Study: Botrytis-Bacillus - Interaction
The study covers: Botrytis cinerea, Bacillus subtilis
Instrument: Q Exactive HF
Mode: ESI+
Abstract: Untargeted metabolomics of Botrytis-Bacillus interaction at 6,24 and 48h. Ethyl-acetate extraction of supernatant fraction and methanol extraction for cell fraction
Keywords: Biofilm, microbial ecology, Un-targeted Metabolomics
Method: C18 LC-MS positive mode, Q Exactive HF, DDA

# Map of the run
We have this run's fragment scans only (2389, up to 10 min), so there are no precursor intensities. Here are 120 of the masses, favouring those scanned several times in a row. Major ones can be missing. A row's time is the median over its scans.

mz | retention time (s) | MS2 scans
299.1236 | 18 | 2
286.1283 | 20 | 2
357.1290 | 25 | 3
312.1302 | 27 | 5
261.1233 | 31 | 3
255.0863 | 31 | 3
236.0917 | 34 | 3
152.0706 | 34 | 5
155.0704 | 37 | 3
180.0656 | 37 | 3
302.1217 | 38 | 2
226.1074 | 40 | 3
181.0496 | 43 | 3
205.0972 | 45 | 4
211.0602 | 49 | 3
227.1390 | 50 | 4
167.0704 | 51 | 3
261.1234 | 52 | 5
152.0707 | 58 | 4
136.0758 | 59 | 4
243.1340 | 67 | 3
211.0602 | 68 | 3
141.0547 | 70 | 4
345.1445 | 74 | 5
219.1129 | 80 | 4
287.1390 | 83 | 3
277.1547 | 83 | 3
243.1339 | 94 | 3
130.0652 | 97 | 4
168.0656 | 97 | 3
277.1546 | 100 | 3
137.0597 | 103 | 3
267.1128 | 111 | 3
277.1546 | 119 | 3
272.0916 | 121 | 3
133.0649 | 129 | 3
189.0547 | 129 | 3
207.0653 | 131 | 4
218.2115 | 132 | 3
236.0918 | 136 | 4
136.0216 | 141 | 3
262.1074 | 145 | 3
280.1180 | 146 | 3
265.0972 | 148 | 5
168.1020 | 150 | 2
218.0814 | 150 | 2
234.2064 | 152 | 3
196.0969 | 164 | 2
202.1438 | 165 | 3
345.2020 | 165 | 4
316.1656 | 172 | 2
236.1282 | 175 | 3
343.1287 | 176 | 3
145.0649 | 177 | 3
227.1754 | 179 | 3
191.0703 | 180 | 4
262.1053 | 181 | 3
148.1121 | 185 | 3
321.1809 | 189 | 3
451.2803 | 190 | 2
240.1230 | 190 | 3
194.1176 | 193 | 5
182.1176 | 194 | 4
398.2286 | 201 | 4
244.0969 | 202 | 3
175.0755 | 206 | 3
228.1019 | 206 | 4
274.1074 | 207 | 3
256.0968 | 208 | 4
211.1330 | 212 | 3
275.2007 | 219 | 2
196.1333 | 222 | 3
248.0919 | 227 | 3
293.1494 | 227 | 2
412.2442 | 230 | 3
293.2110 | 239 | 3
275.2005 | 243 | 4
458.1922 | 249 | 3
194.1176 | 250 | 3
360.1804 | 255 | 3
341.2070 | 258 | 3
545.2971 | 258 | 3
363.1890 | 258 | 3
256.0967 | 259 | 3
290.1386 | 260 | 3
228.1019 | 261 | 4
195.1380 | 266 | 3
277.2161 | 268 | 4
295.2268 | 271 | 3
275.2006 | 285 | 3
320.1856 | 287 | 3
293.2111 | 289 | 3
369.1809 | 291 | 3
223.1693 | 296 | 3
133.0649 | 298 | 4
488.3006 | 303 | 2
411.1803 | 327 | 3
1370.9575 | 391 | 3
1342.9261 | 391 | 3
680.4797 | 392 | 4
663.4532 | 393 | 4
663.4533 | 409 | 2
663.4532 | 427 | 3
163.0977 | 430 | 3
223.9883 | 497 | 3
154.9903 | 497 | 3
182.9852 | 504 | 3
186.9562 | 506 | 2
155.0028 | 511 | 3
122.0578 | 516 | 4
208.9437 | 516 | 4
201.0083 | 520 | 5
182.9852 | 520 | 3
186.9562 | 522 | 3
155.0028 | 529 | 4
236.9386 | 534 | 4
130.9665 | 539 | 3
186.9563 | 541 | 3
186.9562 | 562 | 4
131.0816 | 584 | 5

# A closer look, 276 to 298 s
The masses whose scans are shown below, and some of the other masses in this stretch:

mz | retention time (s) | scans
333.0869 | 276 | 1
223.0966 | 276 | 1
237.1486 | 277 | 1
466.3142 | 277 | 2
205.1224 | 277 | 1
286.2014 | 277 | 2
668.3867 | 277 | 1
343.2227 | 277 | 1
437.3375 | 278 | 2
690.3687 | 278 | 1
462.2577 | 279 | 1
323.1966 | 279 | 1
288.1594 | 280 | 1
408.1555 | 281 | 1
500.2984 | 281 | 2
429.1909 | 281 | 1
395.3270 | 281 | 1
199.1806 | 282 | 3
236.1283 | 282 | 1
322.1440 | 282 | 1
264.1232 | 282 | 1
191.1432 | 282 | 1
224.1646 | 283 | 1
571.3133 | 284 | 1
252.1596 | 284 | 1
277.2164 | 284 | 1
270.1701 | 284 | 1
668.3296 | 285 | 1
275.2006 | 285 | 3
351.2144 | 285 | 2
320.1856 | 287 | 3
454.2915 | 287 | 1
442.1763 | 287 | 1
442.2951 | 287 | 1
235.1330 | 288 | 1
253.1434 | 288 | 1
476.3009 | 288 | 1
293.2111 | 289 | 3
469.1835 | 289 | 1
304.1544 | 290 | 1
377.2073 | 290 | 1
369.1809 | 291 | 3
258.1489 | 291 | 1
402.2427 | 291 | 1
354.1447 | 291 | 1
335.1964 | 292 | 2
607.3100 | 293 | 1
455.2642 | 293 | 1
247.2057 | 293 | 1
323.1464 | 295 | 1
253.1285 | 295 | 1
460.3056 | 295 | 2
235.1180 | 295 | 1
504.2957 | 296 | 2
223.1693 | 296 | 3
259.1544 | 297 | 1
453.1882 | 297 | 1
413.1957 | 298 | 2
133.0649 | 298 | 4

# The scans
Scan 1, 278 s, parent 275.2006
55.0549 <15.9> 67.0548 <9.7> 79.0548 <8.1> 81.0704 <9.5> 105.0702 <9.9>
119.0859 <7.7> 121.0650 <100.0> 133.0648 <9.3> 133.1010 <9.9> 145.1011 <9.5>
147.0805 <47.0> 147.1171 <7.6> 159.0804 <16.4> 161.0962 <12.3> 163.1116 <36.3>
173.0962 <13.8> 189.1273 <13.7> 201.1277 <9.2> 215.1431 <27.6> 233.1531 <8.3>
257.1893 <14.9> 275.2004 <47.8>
The ion is C18H27O2+.
Assigned peaks:
- m/z 275.2004 precursor
- m/z 215.1431 C15H19O+ (loss of C3H8O)
- m/z 201.1277 C14H17O+ (loss of C4H10O)
- m/z 189.1273 C13H17O+ (loss of C5H10O)
- m/z 173.0962 C12H13O+ (loss of C6H14O)
- m/z 163.1116 C11H15O+ (loss of C7H12O)
- m/z 161.0962 C11H13O+ (loss of C7H14O)
- m/z 159.0804 C11H11O+ (loss of C7H16O)
- m/z 147.1171 C11H15+ (loss of C7H12O2)
- m/z 147.0805 C10H11O+ (loss of C8H16O)
- m/z 145.1011 C11H13+ (loss of C7H14O2)
- m/z 133.1010 C10H13+ (loss of C8H14O2)
- m/z 133.0648 C9H9O+ (loss of C9H18O)
- m/z 121.0650 C8H9O+ (loss of C10H18O)
- m/z 119.0859 C9H11+ (loss of C9H16O2)
- m/z 105.0702 C8H9+ (loss of C10H18O2)
- m/z 81.0704 C6H9+ (loss of C12H18O2)
- m/z 79.0548 C6H7+ (loss of C12H20O2)
- m/z 67.0548 C5H7+
- m/z 55.0549 C4H7+

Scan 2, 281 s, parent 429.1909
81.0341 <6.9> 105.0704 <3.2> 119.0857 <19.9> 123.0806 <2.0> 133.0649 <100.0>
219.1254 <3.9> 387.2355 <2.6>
Best ion formula, uncertain: C24H29O7+.
Assigned peaks:
- m/z 133.0649 C9H9O+
- m/z 119.0857 C9H11+
- m/z 81.0341 C5H5O+

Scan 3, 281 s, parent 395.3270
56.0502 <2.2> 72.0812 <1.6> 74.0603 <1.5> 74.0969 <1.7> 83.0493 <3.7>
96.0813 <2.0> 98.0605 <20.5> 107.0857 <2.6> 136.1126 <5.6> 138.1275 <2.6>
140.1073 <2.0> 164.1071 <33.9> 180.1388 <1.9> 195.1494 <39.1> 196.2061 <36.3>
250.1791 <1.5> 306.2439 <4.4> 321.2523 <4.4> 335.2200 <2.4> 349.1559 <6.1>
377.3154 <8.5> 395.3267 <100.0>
The ion is C23H43N2O3+.
Structure candidates for C23H42N2O3 [M+H]+, most likely first:
- 0.12 CN1C(=O)C2(CC(C)(C)N(O)C(C)(C)C2)OC12CCCCCCCCCCC2 (in silico)
- 0.88 something else
Assigned peaks:
- m/z 395.3267 precursor
- m/z 306.2439 C19H32NO2+ (loss of C4H11NO)
- m/z 196.2061 C13H26N+ (loss of C10H17NO3)
- m/z 195.1494 C11H19N2O+
- m/z 180.1388 C11H18NO+
- m/z 164.1071 C10H14NO+
- m/z 140.1073 C8H14NO+
- m/z 138.1275 C9H16N+
- m/z 136.1126 C9H14N+
- m/z 107.0857 C8H11+
- m/z 98.0605 C5H8NO+
- m/z 96.0813 C6H10N+
- m/z 83.0493 C5H7O+
- m/z 74.0969 C4H12N+
- m/z 72.0812 C4H10N+
- m/z 56.0502 C3H6N+

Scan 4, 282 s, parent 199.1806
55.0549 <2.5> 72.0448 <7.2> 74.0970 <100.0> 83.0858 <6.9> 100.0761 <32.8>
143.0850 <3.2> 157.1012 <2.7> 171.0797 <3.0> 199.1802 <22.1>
C11H23N2O+; most likely C11H22N2O as [M+H]+. No structure assigned. Likely class: Organic carbonic acids and derivatives.
Structure candidates for C11H22N2O [M+H]+, most likely first:
- 0.20 3-cyclohexyl-1,1-diethylurea, CCN(CC)C(=O)NC1CCCCC1
- 0.80 something else
Assigned peaks:
- m/z 199.1802 precursor
- m/z 100.0761 C5H10NO+ (loss of C6H13N)
- m/z 83.0858 C6H11+ (loss of C5H12N2O)
- m/z 74.0970 C4H12N+ (loss of C7H11NO)
- m/z 72.0448 C3H6NO+ (loss of C8H17N)

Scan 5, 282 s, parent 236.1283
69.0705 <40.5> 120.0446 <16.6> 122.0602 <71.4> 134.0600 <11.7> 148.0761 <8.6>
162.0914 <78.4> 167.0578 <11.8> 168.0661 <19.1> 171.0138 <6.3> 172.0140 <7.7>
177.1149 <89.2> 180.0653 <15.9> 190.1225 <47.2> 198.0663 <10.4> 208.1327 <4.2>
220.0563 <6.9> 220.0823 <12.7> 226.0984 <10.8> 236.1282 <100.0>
The ion is C13H18NO3+.
Assigned peaks:
- m/z 236.1282 precursor
- m/z 208.1327 C12H18NO2+ (loss of CO)
- m/z 190.1225 C12H16NO+ (loss of CH2O2)
- m/z 180.0653 C9H10NO3+ (loss of C4H8)
- m/z 168.0661 C8H10NO3+ (loss of C5H8)
- m/z 167.0578 C8H9NO3+•
- m/z 162.0914 C10H12NO+ (loss of C3H6O2)
- m/z 148.0761 C9H10NO+ (loss of C4H8O2)
- m/z 134.0600 C8H8NO+ (loss of C5H10O2)
- m/z 122.0602 C7H8NO+ (loss of C6H10O2)
- m/z 120.0446 C7H6NO+ (loss of C6H12O2)
- m/z 69.0705 C5H9+ (loss of C8H9NO3)

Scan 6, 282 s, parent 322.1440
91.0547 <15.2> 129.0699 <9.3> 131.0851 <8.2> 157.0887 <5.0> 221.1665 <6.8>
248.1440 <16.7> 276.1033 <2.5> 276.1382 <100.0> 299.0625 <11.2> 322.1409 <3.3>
C20H20NO3+; most likely C20H19NO3 as [M+H]+. No structure assigned.
Assigned peaks:
- m/z 322.1409 precursor
- m/z 276.1382 C19H18NO+ (loss of CH2O2)
- m/z 248.1440 C18H18N+ (loss of C2H2O3)
- m/z 131.0851 C10H11+ (loss of C10H9NO3)
- m/z 129.0699 C10H9+ (loss of C10H11NO3)
- m/z 91.0547 C7H7+

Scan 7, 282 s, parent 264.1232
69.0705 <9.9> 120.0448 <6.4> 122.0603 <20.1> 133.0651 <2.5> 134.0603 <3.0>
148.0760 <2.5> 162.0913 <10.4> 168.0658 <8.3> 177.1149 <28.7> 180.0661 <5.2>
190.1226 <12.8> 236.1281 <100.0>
The ion is C14H18NO4+.
Structure candidates for C14H17NO4 [M+H]+, most likely first:
- 0.10 2-(2,2-diethyl-3-oxo-1,4-benzoxazin-4-yl)acetic acid, CCC1(CC)Oc2ccccc2N(CC(=O)O)C1=O
- 0.90 something else
Assigned peaks:
- m/z 236.1281 C13H18NO3+ (loss of CO)
- m/z 190.1226 C12H16NO+ (loss of C2H2O3)
- m/z 180.0661 C9H10NO3+ (loss of C5H8O)
- m/z 168.0658 C8H10NO3+ (loss of C6H8O)
- m/z 162.0913 C10H12NO+ (loss of C4H6O3)
- m/z 122.0603 C7H8NO+ (loss of C7H10O3)
- m/z 120.0448 C7H6NO+ (loss of C7H12O3)
- m/z 69.0705 C5H9+ (loss of C9H9NO4)

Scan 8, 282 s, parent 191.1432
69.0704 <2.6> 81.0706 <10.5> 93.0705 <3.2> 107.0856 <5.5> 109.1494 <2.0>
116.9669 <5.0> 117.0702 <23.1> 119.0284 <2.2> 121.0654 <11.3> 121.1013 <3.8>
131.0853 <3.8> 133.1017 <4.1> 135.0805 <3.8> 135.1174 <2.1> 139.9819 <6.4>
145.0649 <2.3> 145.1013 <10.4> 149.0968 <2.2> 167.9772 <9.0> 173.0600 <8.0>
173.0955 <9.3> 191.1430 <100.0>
The ion is C13H19O+.
Assigned peaks:
- m/z 191.1430 precursor
- m/z 149.0968 C10H13O+ (loss of C3H6)
- m/z 145.1013 C11H13+ (loss of C2H6O)
- m/z 135.1174 C10H15+ (loss of C3H4O)
- m/z 135.0805 C9H11O+ (loss of C4H8)
- m/z 133.1017 C10H13+ (loss of C3H6O)
- m/z 131.0853 C10H11+ (loss of C3H8O)
- m/z 121.1013 C9H13+ (loss of C4H6O)
- m/z 121.0654 C8H9O+ (loss of C5H10)
- m/z 117.0702 C9H9+ (loss of C4H10O)
- m/z 107.0856 C8H11+ (loss of C5H8O)
- m/z 93.0705 C7H9+ (loss of C6H10O)
- m/z 81.0706 C6H9+ (loss of C7H10O)
- m/z 69.0704 C5H9+ (loss of C8H10O)

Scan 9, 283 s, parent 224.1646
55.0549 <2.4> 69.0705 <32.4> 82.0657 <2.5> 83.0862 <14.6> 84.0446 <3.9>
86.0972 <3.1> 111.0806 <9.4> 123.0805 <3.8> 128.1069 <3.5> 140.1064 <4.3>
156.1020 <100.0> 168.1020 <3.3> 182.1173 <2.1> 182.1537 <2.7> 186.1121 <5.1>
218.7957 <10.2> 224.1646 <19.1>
The ion is C13H22NO2+.
Assigned peaks:
- m/z 224.1646 precursor
- m/z 156.1020 C8H14NO2+ (loss of C5H8)
- m/z 140.1064 C8H14NO+ (loss of C5H8O)
- m/z 111.0806 C7H11O+ (loss of C6H11NO)
- m/z 83.0862 C6H11+ (loss of C7H11NO2)
- m/z 69.0705 C5H9+ (loss of C8H13NO2)

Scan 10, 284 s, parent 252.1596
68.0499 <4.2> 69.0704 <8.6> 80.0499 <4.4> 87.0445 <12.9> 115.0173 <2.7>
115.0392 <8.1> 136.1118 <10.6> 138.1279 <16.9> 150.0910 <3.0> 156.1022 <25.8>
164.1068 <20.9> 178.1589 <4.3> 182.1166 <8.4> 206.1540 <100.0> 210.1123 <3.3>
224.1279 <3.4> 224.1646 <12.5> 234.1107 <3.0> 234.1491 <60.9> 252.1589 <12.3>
C14H22NO3+; most likely C14H21NO3 as [M+H]+. No structure assigned.
Assigned peaks:
- m/z 252.1589 precursor
- m/z 234.1491 C14H20NO2+ (loss of H2O)
- m/z 224.1646 C13H22NO2+ (loss of CO)
- m/z 206.1540 C13H20NO+ (loss of CH2O2)
- m/z 178.1589 C12H20N+ (loss of C2H2O3)
- m/z 164.1068 C10H14NO+ (loss of C4H8O2)
- m/z 156.1022 C8H14NO2+ (loss of C6H8O)
- m/z 138.1279 C9H16N+ (loss of C5H6O3)
- m/z 136.1118 C9H14N+ (loss of C5H8O3)
- m/z 115.0392 C5H7O3+ (loss of C9H15N)
- m/z 87.0445 C4H7O2+ (loss of C10H15NO)
- m/z 80.0499 C5H6N+ (loss of C9H16O3)
- m/z 69.0704 C5H9+ (loss of C9H13NO3)
- m/z 68.0499 C4H6N+ (loss of C10H16O3)

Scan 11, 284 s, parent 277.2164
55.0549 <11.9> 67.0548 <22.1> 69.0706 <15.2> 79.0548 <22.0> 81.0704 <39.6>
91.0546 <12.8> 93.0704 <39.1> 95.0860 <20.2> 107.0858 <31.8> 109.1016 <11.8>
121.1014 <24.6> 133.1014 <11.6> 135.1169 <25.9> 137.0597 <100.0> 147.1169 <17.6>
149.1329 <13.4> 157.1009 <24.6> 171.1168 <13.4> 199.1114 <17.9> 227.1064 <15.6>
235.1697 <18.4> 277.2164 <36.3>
The ion is C18H29O2+. Likely class: Fatty Acyls.
Assigned peaks:
- m/z 277.2164 precursor
- m/z 235.1697 C15H23O2+ (loss of C3H6)
- m/z 149.1329 C11H17+ (loss of C7H12O2)
- m/z 147.1169 C11H15+ (loss of C7H14O2)
- m/z 137.0597 C8H9O2+ (loss of C10H20)
- m/z 135.1169 C10H15+ (loss of C8H14O2)
- m/z 133.1014 C10H13+ (loss of C8H16O2)
- m/z 121.1014 C9H13+ (loss of C9H16O2)
- m/z 109.1016 C8H13+ (loss of C10H16O2)
- m/z 107.0858 C8H11+ (loss of C10H18O2)
- m/z 95.0860 C7H11+ (loss of C11H18O2)
- m/z 93.0704 C7H9+ (loss of C11H20O2)
- m/z 91.0546 C7H7+ (loss of C11H22O2)
- m/z 81.0704 C6H9+ (loss of C12H20O2)
- m/z 79.0548 C6H7+ (loss of C12H22O2)
- m/z 69.0706 C5H9+
- m/z 67.0548 C5H7+
- m/z 55.0549 C4H7+

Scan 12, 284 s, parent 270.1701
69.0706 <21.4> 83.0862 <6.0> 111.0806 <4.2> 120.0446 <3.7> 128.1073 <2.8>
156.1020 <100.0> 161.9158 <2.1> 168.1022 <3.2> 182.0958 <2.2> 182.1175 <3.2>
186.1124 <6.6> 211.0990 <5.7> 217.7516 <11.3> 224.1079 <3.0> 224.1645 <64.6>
C14H24NO4+; most likely C14H23NO4 as [M+H]+. No structure assigned. Likely class: Carboxylic acids and derivatives.
Assigned peaks:
- m/z 224.1645 C13H22NO2+ (loss of CH2O2)
- m/z 186.1124 C9H16NO3+ (loss of C5H8O)
- m/z 156.1020 C8H14NO2+ (loss of C6H10O2)
- m/z 111.0806 C7H11O+ (loss of C7H13NO3)
- m/z 83.0862 C6H11+ (loss of C8H13NO4)
- m/z 69.0706 C5H9+

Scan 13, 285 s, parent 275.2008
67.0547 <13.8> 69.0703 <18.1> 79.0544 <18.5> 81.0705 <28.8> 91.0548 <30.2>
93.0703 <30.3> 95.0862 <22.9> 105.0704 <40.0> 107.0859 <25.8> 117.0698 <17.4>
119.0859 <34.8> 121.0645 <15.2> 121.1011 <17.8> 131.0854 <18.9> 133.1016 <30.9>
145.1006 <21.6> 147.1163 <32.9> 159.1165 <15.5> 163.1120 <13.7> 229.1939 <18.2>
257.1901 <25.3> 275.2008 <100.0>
The ion is C18H27O2+. Likely class: Fatty Acyls.
Assigned peaks:
- m/z 275.2008 precursor
- m/z 257.1901 C18H25O+ (loss of H2O)
- m/z 163.1120 C11H15O+ (loss of C7H12O)
- m/z 159.1165 C12H15+ (loss of C6H12O2)
- m/z 147.1163 C11H15+ (loss of C7H12O2)
- m/z 145.1006 C11H13+ (loss of C7H14O2)
- m/z 133.1016 C10H13+ (loss of C8H14O2)
- m/z 131.0854 C10H11+ (loss of C8H16O2)
- m/z 121.1011 C9H13+ (loss of C9H14O2)
- m/z 121.0645 C8H9O+ (loss of C10H18O)
- m/z 119.0859 C9H11+ (loss of C9H16O2)
- m/z 117.0698 C9H9+ (loss of C9H18O2)
- m/z 107.0859 C8H11+ (loss of C10H16O2)
- m/z 105.0704 C8H9+ (loss of C10H18O2)
- m/z 95.0862 C7H11+ (loss of C11H16O2)
- m/z 93.0703 C7H9+ (loss of C11H18O2)
- m/z 91.0548 C7H7+ (loss of C11H20O2)
- m/z 81.0705 C6H9+ (loss of C12H18O2)
- m/z 79.0544 C6H7+ (loss of C12H20O2)
- m/z 69.0703 C5H9+
- m/z 67.0547 C5H7+

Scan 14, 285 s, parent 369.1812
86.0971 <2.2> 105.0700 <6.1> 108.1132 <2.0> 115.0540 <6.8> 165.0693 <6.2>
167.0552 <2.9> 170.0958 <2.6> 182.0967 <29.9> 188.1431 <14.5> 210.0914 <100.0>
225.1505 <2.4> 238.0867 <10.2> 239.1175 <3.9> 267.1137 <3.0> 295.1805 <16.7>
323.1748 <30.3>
C21H25N2O4+; most likely C21H24N2O4 as [M+H]+. No structure assigned. Likely class: Carboxylic acids and derivatives.
Assigned peaks:
- m/z 295.1805 C19H23N2O+ (loss of C2H2O3)
- m/z 238.0867 C15H12NO2+ (loss of C6H13NO2)
- m/z 210.0914 C14H12NO+ (loss of C7H13NO3)
- m/z 188.1431 C13H18N+ (loss of C8H7NO4)
- m/z 182.0967 C13H12N+ (loss of C8H13NO4)
- m/z 165.0693 C13H9+
- m/z 115.0540 C9H7+
- m/z 105.0700 C8H9+

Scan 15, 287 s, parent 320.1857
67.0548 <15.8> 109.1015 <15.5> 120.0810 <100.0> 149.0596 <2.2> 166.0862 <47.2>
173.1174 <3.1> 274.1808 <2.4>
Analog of 3-hydroxynonanoyl phenylalanine (CCCCCCC(O)CC(=O)NC(Cc1ccccc1)C(=O)O); mass difference -2.0157, -H2. That gives C18H25NO4 ([M+H]+). Suggests two fewer hydrogens (one more ring or double bond). The link is tentative.
Assigned peaks:
- m/z 274.1808 C17H24NO2+ (loss of CH2O2)
- m/z 166.0862 C9H12NO2+ (loss of C9H14O2)
- m/z 149.0596 C9H9O2+ (loss of C9H17NO2)
- m/z 120.0810 C8H10N+
- m/z 109.1015 C8H13+
- m/z 67.0548 C5H7+

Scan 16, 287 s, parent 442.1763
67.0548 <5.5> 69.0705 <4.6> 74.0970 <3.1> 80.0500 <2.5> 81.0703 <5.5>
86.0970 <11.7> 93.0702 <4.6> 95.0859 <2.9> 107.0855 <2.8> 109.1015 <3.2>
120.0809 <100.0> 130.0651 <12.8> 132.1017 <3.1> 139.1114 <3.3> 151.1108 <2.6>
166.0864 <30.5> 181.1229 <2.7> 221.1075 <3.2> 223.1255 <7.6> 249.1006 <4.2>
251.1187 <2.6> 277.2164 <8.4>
Candidate ion formulas, none certain: C26H24N3O4+, score 0.66. Top candidate: [M+H]+ of C26H23N3O4. If C26H24N3O4+: assigned product ions: 166.0864 C9H12NO2+, 130.0651 C9H8N+, 120.0809 C8H10N+, 93.0702 C7H9+, 86.0970 C5H12N+, 81.0703 C6H9+, 69.0705 C5H9+, 67.0548 C5H7+. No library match.

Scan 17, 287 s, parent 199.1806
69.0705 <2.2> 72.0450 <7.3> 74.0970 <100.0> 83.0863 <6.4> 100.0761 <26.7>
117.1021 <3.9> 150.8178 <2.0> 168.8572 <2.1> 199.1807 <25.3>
C11H23N2O+; most likely C11H22N2O as [M+H]+. No structure assigned. Likely class: Organic carbonic acids and derivatives.
Structure candidates for C11H22N2O [M+H]+, most likely first:
- 0.20 3-cyclohexyl-1,1-diethylurea, CCN(CC)C(=O)NC1CCCCC1
- 0.80 something else
Assigned peaks:
- m/z 199.1807 precursor
- m/z 100.0761 C5H10NO+ (loss of C6H13N)
- m/z 83.0863 C6H11+ (loss of C5H12N2O)
- m/z 74.0970 C4H12N+ (loss of C7H11NO)
- m/z 72.0450 C3H6NO+ (loss of C8H17N)

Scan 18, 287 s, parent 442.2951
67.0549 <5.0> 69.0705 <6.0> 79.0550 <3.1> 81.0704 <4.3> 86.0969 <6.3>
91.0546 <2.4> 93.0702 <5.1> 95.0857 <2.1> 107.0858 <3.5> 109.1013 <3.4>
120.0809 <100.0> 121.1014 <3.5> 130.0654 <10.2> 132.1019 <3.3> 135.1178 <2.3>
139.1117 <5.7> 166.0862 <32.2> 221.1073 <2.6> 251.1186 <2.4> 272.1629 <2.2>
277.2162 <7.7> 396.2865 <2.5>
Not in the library, but it fragments like FA 18:3 amide of phenylalanine offset by +15.9949 = +O. That gives C27H39NO4 ([M+H]+). Likely change: an extra oxygen (hydroxylated or oxidized form). The link is tentative.
Assigned peaks:
- m/z 277.2162 C18H29O2+ (loss of C9H11NO2)
- m/z 166.0862 C9H12NO2+
- m/z 139.1117 C9H15O+
- m/z 135.1178 C10H15+
- m/z 121.1014 C9H13+
- m/z 120.0809 C8H10N+
- m/z 109.1013 C8H13+
- m/z 107.0858 C8H11+
- m/z 95.0857 C7H11+
- m/z 93.0702 C7H9+
- m/z 91.0546 C7H7+
- m/z 81.0704 C6H9+
- m/z 79.0550 C6H7+
- m/z 69.0705 C5H9+
- m/z 67.0549 C5H7+

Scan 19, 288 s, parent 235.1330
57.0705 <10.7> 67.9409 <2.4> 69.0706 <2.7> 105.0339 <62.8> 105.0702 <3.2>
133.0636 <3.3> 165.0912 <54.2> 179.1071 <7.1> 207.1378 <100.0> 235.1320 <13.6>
The ion is C14H19O3+.
Assigned peaks:
- m/z 235.1320 precursor
- m/z 207.1378 C13H19O2+ (loss of CO)
- m/z 179.1071 C11H15O2+ (loss of C3H4O)
- m/z 165.0912 C10H13O2+ (loss of C4H6O)
- m/z 105.0339 C7H5O+ (loss of C7H14O2)
- m/z 57.0705 C4H9+ (loss of C10H10O3)

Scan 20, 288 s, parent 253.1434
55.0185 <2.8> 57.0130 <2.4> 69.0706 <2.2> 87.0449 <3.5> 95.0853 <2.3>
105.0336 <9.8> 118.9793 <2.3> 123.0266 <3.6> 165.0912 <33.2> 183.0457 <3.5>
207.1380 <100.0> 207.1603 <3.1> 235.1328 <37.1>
C14H21O4+; most likely C14H20O4 as [M+H]+. No structure assigned.
Assigned peaks:
- m/z 235.1328 C14H19O3+ (loss of H2O)
- m/z 207.1380 C13H19O2+ (loss of CH2O2)
- m/z 165.0912 C10H13O2+ (loss of C4H8O2)
- m/z 105.0336 C7H5O+ (loss of C7H16O3)

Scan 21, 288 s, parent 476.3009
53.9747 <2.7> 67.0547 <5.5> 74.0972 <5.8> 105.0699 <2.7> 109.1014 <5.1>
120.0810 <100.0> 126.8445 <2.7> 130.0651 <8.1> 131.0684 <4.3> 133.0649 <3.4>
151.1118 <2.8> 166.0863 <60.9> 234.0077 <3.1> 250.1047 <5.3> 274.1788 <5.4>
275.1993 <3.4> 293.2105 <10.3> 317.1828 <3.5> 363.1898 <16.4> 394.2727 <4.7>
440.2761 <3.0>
C27H42NO6+; most likely C27H41NO6 as [M+H]+. No structure assigned. Likely class: Carboxylic acids and derivatives.
Assigned peaks:
- m/z 166.0863 C9H12NO2+
- m/z 130.0651 C9H8N+
- m/z 120.0810 C8H10N+
- m/z 109.1014 C8H13+
- m/z 74.0972 C4H12N+
- m/z 67.0547 C5H7+

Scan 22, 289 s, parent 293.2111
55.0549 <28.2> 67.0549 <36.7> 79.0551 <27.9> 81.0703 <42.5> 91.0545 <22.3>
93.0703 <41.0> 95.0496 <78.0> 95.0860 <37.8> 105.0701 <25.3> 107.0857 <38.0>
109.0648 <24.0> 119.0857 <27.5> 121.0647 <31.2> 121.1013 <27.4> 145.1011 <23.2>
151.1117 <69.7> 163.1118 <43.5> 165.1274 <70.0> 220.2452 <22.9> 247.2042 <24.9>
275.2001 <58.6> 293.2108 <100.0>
The ion is C18H29O3+.
Assigned peaks:
- m/z 293.2108 precursor
- m/z 165.1274 C11H17O+ (loss of C7H12O2)
- m/z 163.1118 C11H15O+ (loss of C7H14O2)
- m/z 151.1117 C10H15O+ (loss of C8H14O2)
- m/z 145.1011 C11H13+ (loss of C7H16O3)
- m/z 121.1013 C9H13+ (loss of C9H16O3)
- m/z 121.0647 C8H9O+ (loss of C10H20O2)
- m/z 119.0857 C9H11+ (loss of C9H18O3)
- m/z 109.0648 C7H9O+ (loss of C11H20O2)
- m/z 107.0857 C8H11+ (loss of C10H18O3)
- m/z 105.0701 C8H9+ (loss of C10H20O3)
- m/z 95.0860 C7H11+ (loss of C11H18O3)
- m/z 95.0496 C6H7O+ (loss of C12H22O2)
- m/z 93.0703 C7H9+
- m/z 91.0545 C7H7+
- m/z 81.0703 C6H9+
- m/z 79.0551 C6H7+
- m/z 67.0549 C5H7+
- m/z 55.0549 C4H7+

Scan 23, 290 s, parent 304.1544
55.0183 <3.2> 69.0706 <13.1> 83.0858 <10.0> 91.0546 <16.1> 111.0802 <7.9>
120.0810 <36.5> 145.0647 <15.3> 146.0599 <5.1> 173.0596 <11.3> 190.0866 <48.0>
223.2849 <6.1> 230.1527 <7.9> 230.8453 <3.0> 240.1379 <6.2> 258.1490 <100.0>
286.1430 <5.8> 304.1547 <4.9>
C17H22NO4+; most likely C17H21NO4 as [M+H]+. No structure assigned.
Structure candidates for C17H21NO4 [M+H]+, most likely first:
- 0.18 2-(3-benzyl-2,5-dioxopyrrolidin-1-yl)hexanoic acid, CCCCC(C(=O)O)N1C(=O)CC(Cc2ccccc2)C1=O
- 0.07 CCCCC(C(=O)O)N1C(=O)C2C3C=CC(C4CC34)C2C1=O
- 0.05 CCC(C)C(C(=O)O)N1C(=O)CC(Cc2ccccc2)C1=O (in silico)
- 0.70 something else
Assigned peaks:
- m/z 304.1547 precursor
- m/z 258.1490 C16H20NO2+ (loss of CH2O2)
- m/z 240.1379 C16H18NO+ (loss of CH2O2 + H2O)
- m/z 190.0866 C11H12NO2+ (loss of C6H10O2)
- m/z 173.0596 C11H9O2+ (loss of C6H13NO2)
- m/z 146.0599 C9H8NO+ (loss of C8H14O3)
- m/z 145.0647 C10H9O+ (loss of C7H13NO3)
- m/z 120.0810 C8H10N+ (loss of C9H12O4)
- m/z 111.0802 C7H11O+ (loss of C10H11NO3)
- m/z 91.0546 C7H7+
- m/z 83.0858 C6H11+
- m/z 69.0706 C5H9+

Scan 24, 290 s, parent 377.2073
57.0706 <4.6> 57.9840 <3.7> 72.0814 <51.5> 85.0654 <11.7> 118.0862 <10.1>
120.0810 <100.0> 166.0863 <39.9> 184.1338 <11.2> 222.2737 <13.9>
C20H29N2O5+; most likely C20H28N2O5 as [M+H]+. No structure assigned.
Assigned peaks:
- m/z 184.1338 C10H18NO2+ (loss of C10H11NO3)
- m/z 166.0863 C9H12NO2+
- m/z 120.0810 C8H10N+
- m/z 118.0862 C5H12NO2+
- m/z 85.0654 C5H9O+
- m/z 72.0814 C4H10N+
- m/z 57.0706 C4H9+

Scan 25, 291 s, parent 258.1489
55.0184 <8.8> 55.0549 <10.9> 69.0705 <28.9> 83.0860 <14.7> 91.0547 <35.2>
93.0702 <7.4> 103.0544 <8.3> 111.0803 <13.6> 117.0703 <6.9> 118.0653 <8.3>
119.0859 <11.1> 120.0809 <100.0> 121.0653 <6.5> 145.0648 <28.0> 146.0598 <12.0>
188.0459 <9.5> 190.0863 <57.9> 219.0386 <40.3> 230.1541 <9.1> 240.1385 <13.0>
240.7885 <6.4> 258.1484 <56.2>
The ion is C16H20NO2+.
Assigned peaks:
- m/z 258.1484 precursor
- m/z 240.1385 C16H18NO+ (loss of H2O)
- m/z 230.1541 C15H20NO+ (loss of CO)
- m/z 190.0863 C11H12NO2+ (loss of C5H8)
- m/z 146.0598 C9H8NO+ (loss of C7H12O)
- m/z 145.0648 C10H9O+ (loss of C6H11NO)
- m/z 121.0653 C8H9O+ (loss of C8H11NO)
- m/z 120.0809 C8H10N+ (loss of C8H10O2)
- m/z 119.0859 C9H11+ (loss of C7H9NO2)
- m/z 118.0653 C8H8N+ (loss of C8H12O2)
- m/z 117.0703 C9H9+ (loss of C7H11NO2)
- m/z 111.0803 C7H11O+ (loss of C9H9NO)
- m/z 103.0544 C8H7+ (loss of C8H13NO2)
- m/z 93.0702 C7H9+ (loss of C9H11NO2)
- m/z 91.0547 C7H7+ (loss of C9H13NO2)
- m/z 83.0860 C6H11+ (loss of C10H9NO2)
- m/z 69.0705 C5H9+ (loss of C11H11NO2)
- m/z 55.0549 C4H7+
- m/z 55.0184 C3H3O+

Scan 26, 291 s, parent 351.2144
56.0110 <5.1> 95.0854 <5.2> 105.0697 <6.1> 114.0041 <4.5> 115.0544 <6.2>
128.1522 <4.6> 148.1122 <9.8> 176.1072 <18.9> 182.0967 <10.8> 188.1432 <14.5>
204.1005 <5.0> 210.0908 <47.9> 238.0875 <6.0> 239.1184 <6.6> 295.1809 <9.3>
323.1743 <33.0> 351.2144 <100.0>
Low-mass fragments fit 148.1122 C10H14N+, 115.0544 C9H7+, 105.0697 C8H9+, 95.0854 C7H11+. No confident formula. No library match.

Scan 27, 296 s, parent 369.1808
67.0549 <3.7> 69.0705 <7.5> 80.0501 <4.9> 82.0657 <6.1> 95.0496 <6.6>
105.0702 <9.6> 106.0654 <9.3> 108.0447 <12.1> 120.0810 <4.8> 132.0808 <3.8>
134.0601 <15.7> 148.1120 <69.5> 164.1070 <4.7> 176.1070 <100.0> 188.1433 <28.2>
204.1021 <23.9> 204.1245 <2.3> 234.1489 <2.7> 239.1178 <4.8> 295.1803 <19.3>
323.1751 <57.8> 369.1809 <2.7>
C21H25N2O4+; most likely C21H24N2O4 as [M+H]+. No structure assigned. Likely class: Carboxylic acids and derivatives.
Assigned peaks:
- m/z 369.1809 precursor
- m/z 323.1751 C20H23N2O2+ (loss of CH2O2)
- m/z 295.1803 C19H23N2O+ (loss of C2H2O3)
- m/z 239.1178 C15H15N2O+ (loss of C6H10O3)
- m/z 204.1021 C12H14NO2+ (loss of C9H11NO2)
- m/z 188.1433 C13H18N+ (loss of C8H7NO4)
- m/z 176.1070 C11H14NO+ (loss of C10H11NO3)
- m/z 164.1070 C10H14NO+
- m/z 148.1120 C10H14N+
- m/z 134.0601 C8H8NO+
- m/z 120.0810 C8H10N+
- m/z 108.0447 C6H6NO+
- m/z 106.0654 C7H8N+
- m/z 105.0702 C8H9+
- m/z 95.0496 C6H7O+
- m/z 82.0657 C5H8N+
- m/z 80.0501 C5H6N+
- m/z 69.0705 C5H9+

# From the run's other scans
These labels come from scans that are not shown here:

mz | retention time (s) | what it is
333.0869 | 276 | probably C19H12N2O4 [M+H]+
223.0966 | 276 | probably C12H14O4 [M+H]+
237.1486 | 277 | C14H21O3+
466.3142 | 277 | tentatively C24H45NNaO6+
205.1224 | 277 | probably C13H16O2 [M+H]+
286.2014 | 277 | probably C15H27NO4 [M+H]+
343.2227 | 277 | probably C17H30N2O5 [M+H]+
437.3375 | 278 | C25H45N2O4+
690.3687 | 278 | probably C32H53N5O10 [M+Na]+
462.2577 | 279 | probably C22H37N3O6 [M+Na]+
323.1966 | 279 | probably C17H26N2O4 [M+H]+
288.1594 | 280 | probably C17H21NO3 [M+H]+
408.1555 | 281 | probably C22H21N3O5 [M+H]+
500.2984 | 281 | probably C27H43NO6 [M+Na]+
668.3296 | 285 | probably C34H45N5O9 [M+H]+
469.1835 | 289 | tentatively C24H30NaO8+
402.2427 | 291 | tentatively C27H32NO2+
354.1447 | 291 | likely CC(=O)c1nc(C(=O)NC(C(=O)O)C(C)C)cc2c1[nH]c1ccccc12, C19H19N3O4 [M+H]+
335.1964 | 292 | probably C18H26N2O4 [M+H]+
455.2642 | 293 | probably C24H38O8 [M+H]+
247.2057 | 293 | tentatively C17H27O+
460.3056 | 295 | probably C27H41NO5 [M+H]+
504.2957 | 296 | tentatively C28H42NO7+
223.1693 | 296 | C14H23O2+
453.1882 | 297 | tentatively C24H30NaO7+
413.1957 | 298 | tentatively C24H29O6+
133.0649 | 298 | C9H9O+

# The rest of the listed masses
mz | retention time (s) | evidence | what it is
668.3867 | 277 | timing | probably [M+H]+ of the molecule that gives 690.3687 (C32H53N5O10)
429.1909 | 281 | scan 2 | tentatively C24H29O7+
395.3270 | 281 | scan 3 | C23H43N2O3+
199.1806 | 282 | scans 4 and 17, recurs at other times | probably C11H22N2O [M+H]+ (perhaps background, or a peak's tail)
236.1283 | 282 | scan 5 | C13H18NO3+
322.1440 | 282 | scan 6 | probably C20H19NO3 [M+H]+
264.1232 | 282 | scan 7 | C14H18NO4+
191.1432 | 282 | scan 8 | C13H19O+
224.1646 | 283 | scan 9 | C13H22NO2+
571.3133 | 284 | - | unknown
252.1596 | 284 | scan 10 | probably C14H21NO3 [M+H]+
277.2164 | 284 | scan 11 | C18H29O2+
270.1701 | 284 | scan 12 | probably C14H23NO4 [M+H]+
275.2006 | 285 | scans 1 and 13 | C18H27O2+
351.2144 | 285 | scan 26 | unknown
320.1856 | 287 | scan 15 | probably C18H25NO4 [M+H]+
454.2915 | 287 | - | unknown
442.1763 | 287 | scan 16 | unknown
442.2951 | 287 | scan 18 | probably C27H39NO4 [M+H]+
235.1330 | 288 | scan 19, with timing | probably [M+H-H2O]+ of the molecule that gives 253.1434 (C14H20O4)
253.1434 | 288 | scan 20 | probably C14H20O4 [M+H]+
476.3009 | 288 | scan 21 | probably C27H41NO6 [M+H]+
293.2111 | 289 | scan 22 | C18H29O3+
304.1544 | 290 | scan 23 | probably C17H21NO4 [M+H]+
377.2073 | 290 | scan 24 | probably C20H28N2O5 [M+H]+
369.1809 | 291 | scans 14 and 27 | probably C21H24N2O4 [M+H]+
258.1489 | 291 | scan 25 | C16H20NO2+
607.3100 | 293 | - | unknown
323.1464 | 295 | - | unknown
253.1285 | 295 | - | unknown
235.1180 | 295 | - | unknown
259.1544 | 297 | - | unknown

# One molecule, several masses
- At 278 s, 2 masses probably come from one molecule, C32H53N5O10: 690.3687 [M+Na]+ and 668.3867 [M+H]+.
- At 288 s, 2 masses probably come from one molecule, C14H20O4: 253.1434 [M+H]+ and 235.1330 [M+H-H2O]+.